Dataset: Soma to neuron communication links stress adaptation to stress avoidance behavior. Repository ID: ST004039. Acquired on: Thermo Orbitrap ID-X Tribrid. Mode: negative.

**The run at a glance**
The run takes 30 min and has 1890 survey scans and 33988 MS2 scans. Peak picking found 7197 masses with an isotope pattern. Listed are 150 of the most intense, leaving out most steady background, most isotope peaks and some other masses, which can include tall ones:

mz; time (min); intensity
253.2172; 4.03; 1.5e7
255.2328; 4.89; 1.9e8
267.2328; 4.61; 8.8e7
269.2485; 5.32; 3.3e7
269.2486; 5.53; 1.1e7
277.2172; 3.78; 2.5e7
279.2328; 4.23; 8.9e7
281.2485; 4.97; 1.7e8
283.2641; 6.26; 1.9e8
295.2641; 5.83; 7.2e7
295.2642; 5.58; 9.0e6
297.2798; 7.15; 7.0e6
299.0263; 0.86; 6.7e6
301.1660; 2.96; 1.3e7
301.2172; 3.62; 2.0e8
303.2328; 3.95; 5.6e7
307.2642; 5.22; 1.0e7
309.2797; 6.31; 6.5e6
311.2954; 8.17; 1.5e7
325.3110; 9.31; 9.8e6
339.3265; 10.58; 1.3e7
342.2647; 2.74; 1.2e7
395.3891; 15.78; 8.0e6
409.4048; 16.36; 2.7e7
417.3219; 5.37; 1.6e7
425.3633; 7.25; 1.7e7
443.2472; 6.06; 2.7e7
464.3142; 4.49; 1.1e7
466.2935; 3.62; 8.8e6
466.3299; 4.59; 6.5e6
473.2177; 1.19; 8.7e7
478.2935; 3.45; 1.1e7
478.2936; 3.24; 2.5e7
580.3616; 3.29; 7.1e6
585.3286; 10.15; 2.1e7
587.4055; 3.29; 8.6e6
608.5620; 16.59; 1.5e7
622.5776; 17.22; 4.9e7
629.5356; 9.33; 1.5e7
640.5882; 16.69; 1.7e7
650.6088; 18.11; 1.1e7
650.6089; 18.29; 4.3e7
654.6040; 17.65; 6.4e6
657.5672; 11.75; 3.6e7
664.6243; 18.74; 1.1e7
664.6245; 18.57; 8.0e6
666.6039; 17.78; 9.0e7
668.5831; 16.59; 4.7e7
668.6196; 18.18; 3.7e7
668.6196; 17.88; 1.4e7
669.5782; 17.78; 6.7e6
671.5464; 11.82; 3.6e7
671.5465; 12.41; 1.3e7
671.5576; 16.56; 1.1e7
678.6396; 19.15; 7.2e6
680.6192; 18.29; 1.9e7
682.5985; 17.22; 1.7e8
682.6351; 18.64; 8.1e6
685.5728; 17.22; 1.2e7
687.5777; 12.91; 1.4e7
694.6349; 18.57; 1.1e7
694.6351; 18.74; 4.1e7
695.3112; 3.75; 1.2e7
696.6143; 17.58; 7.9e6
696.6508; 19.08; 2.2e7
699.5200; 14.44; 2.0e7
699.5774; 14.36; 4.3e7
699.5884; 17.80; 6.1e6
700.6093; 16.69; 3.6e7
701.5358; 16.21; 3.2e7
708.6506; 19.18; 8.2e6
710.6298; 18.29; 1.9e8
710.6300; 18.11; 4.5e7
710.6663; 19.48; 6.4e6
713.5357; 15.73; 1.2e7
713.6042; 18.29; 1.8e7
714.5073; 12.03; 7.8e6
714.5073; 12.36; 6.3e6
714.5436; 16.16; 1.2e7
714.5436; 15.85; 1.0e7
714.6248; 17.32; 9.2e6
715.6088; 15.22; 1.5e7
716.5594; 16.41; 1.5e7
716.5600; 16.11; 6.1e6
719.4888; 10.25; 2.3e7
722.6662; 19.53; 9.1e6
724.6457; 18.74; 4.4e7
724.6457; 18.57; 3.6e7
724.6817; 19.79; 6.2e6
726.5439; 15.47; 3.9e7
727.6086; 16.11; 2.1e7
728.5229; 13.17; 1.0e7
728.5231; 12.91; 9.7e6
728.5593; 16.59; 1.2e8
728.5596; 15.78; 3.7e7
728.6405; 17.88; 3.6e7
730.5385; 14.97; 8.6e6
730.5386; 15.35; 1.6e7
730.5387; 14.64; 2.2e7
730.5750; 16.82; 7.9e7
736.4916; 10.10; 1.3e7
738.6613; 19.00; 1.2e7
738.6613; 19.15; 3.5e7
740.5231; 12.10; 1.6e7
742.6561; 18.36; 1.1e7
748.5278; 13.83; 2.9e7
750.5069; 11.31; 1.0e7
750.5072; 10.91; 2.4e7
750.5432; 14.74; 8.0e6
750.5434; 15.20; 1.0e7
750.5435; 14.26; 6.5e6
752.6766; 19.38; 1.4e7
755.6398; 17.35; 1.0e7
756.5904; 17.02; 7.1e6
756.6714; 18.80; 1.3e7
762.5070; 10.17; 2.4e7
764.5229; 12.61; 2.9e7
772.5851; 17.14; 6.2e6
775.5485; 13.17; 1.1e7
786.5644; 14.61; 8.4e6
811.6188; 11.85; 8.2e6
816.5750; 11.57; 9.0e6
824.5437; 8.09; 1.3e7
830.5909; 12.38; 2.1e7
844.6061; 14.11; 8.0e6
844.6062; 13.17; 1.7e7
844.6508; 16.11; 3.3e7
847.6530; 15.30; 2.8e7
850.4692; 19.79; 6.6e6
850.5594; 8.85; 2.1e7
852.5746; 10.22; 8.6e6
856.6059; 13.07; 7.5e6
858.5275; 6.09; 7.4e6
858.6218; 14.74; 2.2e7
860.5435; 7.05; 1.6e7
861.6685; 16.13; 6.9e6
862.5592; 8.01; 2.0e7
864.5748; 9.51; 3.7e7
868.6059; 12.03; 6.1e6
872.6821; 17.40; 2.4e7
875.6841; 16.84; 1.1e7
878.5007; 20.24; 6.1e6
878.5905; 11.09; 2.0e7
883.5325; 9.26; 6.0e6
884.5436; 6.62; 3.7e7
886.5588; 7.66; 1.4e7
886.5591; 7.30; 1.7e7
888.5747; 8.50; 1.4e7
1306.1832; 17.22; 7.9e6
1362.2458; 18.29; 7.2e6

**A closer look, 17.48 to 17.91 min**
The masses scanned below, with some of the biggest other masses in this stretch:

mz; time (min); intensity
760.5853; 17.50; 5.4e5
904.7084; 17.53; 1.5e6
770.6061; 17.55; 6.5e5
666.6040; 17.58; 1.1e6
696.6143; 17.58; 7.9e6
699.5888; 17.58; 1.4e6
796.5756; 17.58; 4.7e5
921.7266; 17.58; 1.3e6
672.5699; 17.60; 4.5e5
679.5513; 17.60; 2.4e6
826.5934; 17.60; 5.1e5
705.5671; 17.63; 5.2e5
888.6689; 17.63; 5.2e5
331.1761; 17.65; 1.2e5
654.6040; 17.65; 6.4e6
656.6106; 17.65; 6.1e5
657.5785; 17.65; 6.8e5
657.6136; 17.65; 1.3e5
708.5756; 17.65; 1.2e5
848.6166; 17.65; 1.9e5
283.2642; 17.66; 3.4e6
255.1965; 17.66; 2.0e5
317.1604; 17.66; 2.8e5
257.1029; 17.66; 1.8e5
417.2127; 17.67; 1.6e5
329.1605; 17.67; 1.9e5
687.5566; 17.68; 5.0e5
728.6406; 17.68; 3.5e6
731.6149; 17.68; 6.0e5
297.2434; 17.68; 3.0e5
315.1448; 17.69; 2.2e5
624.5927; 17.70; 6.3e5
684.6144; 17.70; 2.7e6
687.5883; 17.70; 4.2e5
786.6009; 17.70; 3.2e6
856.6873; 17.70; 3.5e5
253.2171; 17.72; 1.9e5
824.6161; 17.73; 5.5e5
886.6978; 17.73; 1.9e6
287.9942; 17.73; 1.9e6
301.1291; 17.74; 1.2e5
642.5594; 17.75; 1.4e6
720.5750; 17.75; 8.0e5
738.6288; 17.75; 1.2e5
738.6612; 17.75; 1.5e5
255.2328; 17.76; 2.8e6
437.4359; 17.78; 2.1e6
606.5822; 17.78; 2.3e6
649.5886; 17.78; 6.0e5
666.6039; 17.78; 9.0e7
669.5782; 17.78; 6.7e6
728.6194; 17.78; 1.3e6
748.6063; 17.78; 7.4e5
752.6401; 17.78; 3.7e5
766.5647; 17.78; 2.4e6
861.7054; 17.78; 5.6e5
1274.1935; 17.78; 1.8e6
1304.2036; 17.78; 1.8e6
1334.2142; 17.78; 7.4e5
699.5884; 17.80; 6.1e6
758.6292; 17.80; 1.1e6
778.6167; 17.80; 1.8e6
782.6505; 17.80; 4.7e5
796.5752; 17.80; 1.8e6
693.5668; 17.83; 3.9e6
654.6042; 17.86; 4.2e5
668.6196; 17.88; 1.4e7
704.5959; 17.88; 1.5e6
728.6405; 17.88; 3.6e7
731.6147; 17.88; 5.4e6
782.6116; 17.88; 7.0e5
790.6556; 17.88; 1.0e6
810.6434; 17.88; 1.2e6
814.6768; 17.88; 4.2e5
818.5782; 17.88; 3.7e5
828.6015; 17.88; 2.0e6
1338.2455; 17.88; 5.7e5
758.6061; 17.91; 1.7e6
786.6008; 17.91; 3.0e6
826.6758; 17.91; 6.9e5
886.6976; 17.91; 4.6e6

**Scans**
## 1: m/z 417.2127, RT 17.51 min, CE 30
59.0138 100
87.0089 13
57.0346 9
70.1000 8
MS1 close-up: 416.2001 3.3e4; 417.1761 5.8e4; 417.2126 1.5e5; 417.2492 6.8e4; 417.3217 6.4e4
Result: Ion formula C20H33O9-; adduct and structure open. Estimated probability 0.97.

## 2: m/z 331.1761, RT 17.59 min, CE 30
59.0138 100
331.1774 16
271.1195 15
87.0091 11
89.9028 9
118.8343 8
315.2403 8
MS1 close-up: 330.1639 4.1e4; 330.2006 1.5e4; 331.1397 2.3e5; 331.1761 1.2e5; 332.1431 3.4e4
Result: Ion formula C16H27O7-; adduct and structure open. Estimated probability 0.98.

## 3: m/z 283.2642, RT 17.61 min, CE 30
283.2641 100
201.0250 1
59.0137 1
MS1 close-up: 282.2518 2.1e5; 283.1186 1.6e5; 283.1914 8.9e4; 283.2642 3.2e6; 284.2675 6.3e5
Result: Ion formula C18H35O2-; adduct and structure open.

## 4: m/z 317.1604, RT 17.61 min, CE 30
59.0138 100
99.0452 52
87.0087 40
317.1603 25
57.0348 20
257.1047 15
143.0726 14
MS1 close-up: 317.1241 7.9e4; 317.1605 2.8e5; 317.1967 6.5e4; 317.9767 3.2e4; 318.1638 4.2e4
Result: Ion formula C15H25O7-; adduct and structure open. Estimated probability 0.92.

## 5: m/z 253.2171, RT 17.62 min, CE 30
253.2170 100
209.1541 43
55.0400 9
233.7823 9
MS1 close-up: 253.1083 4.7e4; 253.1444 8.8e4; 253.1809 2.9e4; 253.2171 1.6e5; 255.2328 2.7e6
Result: Likely formula C16H30O2 ([M-H]-, ion C16H29O2-). Estimated probability 0.73. The spectrum may be mixed.

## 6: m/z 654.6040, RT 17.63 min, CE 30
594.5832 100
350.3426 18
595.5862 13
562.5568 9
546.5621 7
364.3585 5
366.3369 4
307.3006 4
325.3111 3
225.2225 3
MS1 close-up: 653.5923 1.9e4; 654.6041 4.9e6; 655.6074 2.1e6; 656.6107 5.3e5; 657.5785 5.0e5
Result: Likely formula C38H77NO3 ([M+CH3COO]-, ion C40H80NO5-). Estimated probability 0.96.

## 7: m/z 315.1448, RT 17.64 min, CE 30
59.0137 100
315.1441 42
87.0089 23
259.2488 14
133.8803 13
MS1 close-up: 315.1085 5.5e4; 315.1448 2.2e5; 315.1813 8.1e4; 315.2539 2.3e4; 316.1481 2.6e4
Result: Best ion formula, uncertain: C15H23O7-. A better scan would help confirm this. Estimated probability 0.87.

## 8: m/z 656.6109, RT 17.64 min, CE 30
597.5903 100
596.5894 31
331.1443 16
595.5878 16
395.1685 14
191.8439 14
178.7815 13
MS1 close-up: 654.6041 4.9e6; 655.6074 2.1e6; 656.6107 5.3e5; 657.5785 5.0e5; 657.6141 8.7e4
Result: Reads as inorganic or metal-containing ion. Estimated probability 0.65.

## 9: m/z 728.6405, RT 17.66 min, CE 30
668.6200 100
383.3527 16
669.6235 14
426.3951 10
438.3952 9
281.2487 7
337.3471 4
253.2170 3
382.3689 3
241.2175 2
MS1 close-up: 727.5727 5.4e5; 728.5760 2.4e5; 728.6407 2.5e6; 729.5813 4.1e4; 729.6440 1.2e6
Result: Likely formula C41H83NO5 ([M+CH3COO]-, ion C43H86NO7-). Estimated probability 0.99.

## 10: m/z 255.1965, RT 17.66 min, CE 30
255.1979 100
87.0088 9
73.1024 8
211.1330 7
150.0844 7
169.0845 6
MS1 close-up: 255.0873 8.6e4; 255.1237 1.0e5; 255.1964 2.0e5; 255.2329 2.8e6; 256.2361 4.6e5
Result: Ion formula C15H27O3-; adduct and structure open. Estimated probability 0.94.

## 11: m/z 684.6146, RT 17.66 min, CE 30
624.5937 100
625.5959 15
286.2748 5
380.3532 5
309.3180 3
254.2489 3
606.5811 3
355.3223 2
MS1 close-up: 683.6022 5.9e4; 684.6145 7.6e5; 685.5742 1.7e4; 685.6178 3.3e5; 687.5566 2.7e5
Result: A weak lead: Cer 39:0;O3, C39H79NO4, [M+CH3COO]-. Estimated probability 0.54.

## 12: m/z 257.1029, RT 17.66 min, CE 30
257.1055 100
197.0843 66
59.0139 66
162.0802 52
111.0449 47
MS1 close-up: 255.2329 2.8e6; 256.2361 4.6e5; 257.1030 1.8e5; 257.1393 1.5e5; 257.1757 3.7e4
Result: Best ion formula, uncertain: C12H17O6-. The spectrum may be mixed.

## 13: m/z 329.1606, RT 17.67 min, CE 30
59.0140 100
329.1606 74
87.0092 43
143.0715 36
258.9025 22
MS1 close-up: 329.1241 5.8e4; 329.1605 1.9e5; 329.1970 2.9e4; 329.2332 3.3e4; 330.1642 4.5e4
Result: Ion formula C16H25O7-; adduct and structure open. A better scan would help confirm this. Estimated probability 0.93.

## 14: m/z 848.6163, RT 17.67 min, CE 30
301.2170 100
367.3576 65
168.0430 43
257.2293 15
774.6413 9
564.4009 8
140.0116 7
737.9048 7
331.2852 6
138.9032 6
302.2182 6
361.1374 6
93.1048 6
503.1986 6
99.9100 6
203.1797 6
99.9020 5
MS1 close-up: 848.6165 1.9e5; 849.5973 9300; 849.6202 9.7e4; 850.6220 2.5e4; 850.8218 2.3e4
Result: phosphatidylethanolamine; PE 20:5_24:0; C49H88NO8P; [M-H]-. Chain lengths come from the fragments; sn-positions and double-bond positions are open.

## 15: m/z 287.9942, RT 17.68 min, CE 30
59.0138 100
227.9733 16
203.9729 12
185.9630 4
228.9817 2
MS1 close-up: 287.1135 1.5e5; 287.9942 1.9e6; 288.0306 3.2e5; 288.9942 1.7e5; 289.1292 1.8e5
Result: Formula candidates: C8H8N3O5P2-, score 0.64; C6H11NO8PS-, score 0.34. If right, neutral C8H9N3O5P2, [M-H]-. Mass differences fit C2H4O2 to 227.9733.

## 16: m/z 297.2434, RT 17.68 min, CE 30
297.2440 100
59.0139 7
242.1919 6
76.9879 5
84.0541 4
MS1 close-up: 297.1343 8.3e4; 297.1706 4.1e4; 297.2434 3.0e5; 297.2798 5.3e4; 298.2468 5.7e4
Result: Best ion formula, uncertain: C18H33O3-.

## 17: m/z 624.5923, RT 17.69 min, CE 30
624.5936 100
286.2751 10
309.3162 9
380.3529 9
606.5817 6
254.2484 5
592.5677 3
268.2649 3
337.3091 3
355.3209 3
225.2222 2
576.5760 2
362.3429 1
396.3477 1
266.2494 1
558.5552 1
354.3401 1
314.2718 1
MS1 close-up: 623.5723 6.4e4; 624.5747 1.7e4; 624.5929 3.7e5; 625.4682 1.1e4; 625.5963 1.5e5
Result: Elutes with scan 11, and the two masses fit one molecule, C39H79NO4, as [M+CH3COO]- there and [M-H]- here. So this ion is probably C39H78NO4-.

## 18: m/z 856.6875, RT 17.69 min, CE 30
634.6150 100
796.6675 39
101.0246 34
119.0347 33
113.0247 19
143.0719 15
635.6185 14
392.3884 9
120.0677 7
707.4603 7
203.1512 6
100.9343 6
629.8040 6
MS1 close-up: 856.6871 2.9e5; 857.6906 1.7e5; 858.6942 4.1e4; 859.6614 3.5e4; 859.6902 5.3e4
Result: Likely formula C47H91NO8 ([M+CH3COO]-, ion C49H94NO10-). Estimated probability 0.95.

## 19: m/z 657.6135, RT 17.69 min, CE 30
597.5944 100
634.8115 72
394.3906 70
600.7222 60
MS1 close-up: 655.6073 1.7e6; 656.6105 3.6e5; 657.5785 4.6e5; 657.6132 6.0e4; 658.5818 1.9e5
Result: Reads as inorganic or metal-containing ion. Estimated probability 0.65. The spectrum may be mixed.

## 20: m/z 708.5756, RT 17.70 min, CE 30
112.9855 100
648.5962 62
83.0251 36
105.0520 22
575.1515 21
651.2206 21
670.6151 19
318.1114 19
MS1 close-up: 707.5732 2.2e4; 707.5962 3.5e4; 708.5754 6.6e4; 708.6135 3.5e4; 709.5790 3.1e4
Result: Comes out with scan 6, and the two masses fit one molecule, C38H77NO3, as [M+CH3COO]- there and [M+CF3COO]- here. So this ion is probably C40H77F3NO5-.

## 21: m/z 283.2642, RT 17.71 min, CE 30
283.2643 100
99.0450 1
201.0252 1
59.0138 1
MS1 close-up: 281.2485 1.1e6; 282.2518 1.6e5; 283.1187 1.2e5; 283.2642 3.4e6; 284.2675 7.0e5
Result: Best ion formula, uncertain: C18H35O2-. May be an in-source fragment. Estimated probability 0.68.

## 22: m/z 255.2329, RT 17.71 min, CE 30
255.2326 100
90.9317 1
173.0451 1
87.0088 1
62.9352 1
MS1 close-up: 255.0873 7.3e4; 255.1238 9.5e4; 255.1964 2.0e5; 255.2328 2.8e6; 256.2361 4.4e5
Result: Best ion formula, uncertain: C16H31O2-. May be an in-source fragment.

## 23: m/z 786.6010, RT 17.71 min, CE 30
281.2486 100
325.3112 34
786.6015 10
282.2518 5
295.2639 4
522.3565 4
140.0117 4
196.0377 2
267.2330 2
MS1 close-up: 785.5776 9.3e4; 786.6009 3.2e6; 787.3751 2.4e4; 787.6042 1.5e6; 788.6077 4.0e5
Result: Lipid: PE 18:1_21:0 (C44H86NO8P, [M-H]-).

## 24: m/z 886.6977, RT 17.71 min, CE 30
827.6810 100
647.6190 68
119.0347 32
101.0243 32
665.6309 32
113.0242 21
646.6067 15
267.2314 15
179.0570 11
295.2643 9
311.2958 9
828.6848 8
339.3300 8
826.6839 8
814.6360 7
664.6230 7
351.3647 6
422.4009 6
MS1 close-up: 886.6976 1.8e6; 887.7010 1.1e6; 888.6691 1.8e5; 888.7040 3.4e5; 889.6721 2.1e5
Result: Ion formula C50H96NO11-; adduct and structure open.

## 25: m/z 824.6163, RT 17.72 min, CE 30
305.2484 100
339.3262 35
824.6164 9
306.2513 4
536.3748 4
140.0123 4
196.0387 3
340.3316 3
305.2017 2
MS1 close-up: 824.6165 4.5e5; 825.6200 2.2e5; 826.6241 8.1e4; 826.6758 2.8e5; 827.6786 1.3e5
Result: Lipid: PE 20:3_22:0 (C47H88NO8P, [M-H]-). Chain lengths come from the fragments; sn-positions and double-bond positions are open.

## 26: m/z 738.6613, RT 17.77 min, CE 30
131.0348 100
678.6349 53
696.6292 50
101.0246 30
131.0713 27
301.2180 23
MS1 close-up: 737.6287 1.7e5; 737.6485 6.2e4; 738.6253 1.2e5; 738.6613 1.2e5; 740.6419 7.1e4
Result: Best ion formula, uncertain: C45H88NO6-. Estimated probability 0.57. The spectrum may be mixed.

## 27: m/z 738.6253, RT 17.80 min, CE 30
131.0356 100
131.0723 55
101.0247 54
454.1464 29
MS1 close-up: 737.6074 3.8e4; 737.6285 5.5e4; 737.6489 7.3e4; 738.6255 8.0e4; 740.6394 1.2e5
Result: Best ion formula, uncertain: C44H84NO7-. Another ion of the same compound would help confirm this. Estimated probability 0.88.

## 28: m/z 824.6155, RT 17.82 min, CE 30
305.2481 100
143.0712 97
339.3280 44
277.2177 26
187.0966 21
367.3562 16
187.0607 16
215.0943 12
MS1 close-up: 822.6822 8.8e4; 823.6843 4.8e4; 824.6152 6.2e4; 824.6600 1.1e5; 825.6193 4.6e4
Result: Ion formula C47H87NO8P-; adduct and structure open. Estimated probability 0.94.

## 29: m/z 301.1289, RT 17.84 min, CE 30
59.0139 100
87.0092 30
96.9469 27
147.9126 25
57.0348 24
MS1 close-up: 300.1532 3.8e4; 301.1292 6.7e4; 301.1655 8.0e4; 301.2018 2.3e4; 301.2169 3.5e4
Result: Ion formula C14H21O7-; adduct and structure open. Estimated probability 0.92.

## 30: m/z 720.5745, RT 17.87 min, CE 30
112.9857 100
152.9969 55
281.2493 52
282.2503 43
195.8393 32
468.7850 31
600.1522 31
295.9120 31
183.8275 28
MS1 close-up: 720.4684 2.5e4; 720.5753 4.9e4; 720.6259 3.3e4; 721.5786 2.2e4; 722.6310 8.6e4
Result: Ion formula C41H77F3NO5-; adduct and structure open. Another ion of the same compound would help confirm this. The spectrum may be mixed.

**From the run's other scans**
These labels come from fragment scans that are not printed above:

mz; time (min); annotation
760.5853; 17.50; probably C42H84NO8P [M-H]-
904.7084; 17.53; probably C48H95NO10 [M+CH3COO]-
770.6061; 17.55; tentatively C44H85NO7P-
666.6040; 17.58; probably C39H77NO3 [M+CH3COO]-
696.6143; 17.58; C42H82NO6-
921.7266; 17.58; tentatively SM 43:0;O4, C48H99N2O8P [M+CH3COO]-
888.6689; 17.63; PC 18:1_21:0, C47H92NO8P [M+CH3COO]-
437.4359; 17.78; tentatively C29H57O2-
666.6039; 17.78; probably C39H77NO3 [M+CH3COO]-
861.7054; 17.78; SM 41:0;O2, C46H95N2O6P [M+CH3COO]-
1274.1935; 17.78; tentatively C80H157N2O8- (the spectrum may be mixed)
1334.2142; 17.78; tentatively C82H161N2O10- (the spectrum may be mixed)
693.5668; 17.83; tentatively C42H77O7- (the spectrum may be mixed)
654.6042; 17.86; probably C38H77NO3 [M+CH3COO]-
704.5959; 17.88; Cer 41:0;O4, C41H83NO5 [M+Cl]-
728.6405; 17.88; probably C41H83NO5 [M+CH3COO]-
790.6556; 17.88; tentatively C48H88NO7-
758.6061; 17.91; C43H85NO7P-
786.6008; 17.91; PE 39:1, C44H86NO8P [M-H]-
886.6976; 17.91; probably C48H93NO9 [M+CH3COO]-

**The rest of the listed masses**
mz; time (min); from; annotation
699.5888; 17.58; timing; probably [M+NO3]- of the molecule that gives 696.6143 (C40H79NO4)
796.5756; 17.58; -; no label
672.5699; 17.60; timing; probably [M+Cl]- of the molecule that gives 696.6143 (C40H79NO4)
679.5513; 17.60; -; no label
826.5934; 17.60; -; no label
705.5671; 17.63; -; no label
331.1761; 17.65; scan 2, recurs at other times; C16H27O7- (perhaps background, or a peak's tail)
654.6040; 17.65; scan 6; probably C38H77NO3 [M+CH3COO]-
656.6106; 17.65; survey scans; probably an isotope peak of 654.6040
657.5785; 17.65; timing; probably [M+NO3]- of the molecule that gives 654.6040 (C38H77NO3)
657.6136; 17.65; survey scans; probably an isotope peak of 654.6040
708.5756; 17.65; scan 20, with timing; probably [M+CF3COO]- of the molecule that gives 654.6040 (C38H77NO3)
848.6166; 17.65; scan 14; PE 20:5_24:0, C49H88NO8P [M-H]-
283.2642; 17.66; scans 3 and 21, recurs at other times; probably C18H35O2- (perhaps background, or a peak's tail)
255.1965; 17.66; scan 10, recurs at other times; C15H27O3- (perhaps background, or a peak's tail)
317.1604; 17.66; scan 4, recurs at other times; C15H25O7- (perhaps background, or a peak's tail)
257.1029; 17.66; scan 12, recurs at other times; tentatively C12H17O6- (the spectrum may be mixed) (perhaps background, or a peak's tail)
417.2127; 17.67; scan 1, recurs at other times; C20H33O9- (perhaps background, or a peak's tail)
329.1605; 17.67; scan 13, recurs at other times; probably C16H25O7- (perhaps background, or a peak's tail)
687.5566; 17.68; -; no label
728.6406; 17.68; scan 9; probably C41H83NO5 [M+CH3COO]-
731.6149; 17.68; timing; probably [M+NO3]- of the molecule that gives 728.6406 (C41H83NO5)
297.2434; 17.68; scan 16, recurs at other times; tentatively C18H33O3- (perhaps background, or a peak's tail)
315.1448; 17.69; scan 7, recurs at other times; tentatively C15H23O7- (perhaps background, or a peak's tail)
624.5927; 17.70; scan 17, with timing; probably [M-H]- of the molecule that gives 684.6144 (tentatively Cer 39:0;O3)
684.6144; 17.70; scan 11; tentatively Cer 39:0;O3, C39H79NO4 [M+CH3COO]-
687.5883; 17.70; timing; probably [M+NO3]- of the molecule that gives 684.6144 (tentatively Cer 39:0;O3)
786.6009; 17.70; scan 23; PE 18:1_21:0, C44H86NO8P [M-H]-
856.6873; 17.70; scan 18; probably C47H91NO8 [M+CH3COO]-
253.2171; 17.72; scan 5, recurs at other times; probably C16H30O2 [M-H]- (the spectrum may be mixed) (perhaps background, or a peak's tail)
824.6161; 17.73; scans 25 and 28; PE 20:3_22:0, C47H88NO8P [M-H]-
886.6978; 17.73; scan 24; probably C50H96NO11-
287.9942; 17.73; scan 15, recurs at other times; no label (perhaps background, or a peak's tail)
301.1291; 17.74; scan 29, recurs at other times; C14H21O7- (perhaps background, or a peak's tail)
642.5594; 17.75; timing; probably [M+Cl]- of the molecule that gives 666.6039 (C39H77NO3)
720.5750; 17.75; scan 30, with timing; probably [M+CF3COO]- of the molecule that gives 666.6039 (C39H77NO3)
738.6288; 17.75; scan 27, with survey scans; probably an isotope peak of 737.6292, and not the ion that its scan alone suggests
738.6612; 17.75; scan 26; tentatively C45H88NO6- (the spectrum may be mixed)
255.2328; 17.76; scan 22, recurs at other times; tentatively C16H31O2- (perhaps background, or a peak's tail)
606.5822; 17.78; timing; probably [M-H]- of the molecule that gives 666.6039 (C39H77NO3)
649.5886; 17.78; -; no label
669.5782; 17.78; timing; probably [M+NO3]- of the molecule that gives 666.6039 (C39H77NO3)
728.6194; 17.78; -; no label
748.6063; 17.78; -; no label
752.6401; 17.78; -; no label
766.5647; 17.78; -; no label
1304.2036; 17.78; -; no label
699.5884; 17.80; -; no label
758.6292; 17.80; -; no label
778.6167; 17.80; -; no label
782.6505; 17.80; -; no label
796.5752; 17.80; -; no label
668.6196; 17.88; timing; probably [M-H]- of the molecule that gives 704.5959 (Cer 41:0;O4)
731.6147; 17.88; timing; probably [M+NO3]- of the molecule that gives 704.5959 (Cer 41:0;O4)
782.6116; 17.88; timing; probably [M+CF3COO]- of the molecule that gives 704.5959 (Cer 41:0;O4)
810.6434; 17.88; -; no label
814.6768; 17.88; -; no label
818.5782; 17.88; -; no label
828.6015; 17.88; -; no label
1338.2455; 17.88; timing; probably [2M-H]- of the molecule that gives 704.5959 (Cer 41:0;O4)
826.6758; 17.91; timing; probably [M-H]- of the molecule that gives 886.6976 (C48H93NO9)

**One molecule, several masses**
- At 17.58 min, 3 masses probably come from one molecule, C40H79NO4: 696.6143 [M+CH3COO]-, 672.5699 [M+Cl]- and 699.5888 [M+NO3]-.
- At 17.65 min, 3 masses probably come from one molecule, C38H77NO3: 654.6040 [M+CH3COO]-, 657.5785 [M+NO3]- and 708.5756 [M+CF3COO]-.
- At 17.68 min, 2 masses probably come from one molecule, C41H83NO5: 728.6406 [M+CH3COO]- and 731.6149 [M+NO3]-.
- At 17.70 min, 3 masses probably come from one molecule, tentatively Cer 39:0;O3 (C39H79NO4): 684.6144 [M+CH3COO]-, 624.5927 [M-H]- and 687.5883 [M+NO3]-.
- At 17.78 min, 5 masses probably come from one molecule, C39H77NO3: 666.6039 [M+CH3COO]-, 606.5822 [M-H]-, 642.5594 [M+Cl]-, 669.5782 [M+NO3]- and 720.5750 [M+CF3COO]-.
- At 17.88 min, 5 masses probably come from one molecule, Cer 41:0;O4 (C41H83NO5): 704.5959 [M+Cl]-, 668.6196 [M-H]-, 731.6147 [M+NO3]-, 782.6116 [M+CF3COO]- and 1338.2455 [2M-H]-.
- At 17.91 min, 2 masses probably come from one molecule, C48H93NO9: 886.6976 [M+CH3COO]- and 826.6758 [M-H]-.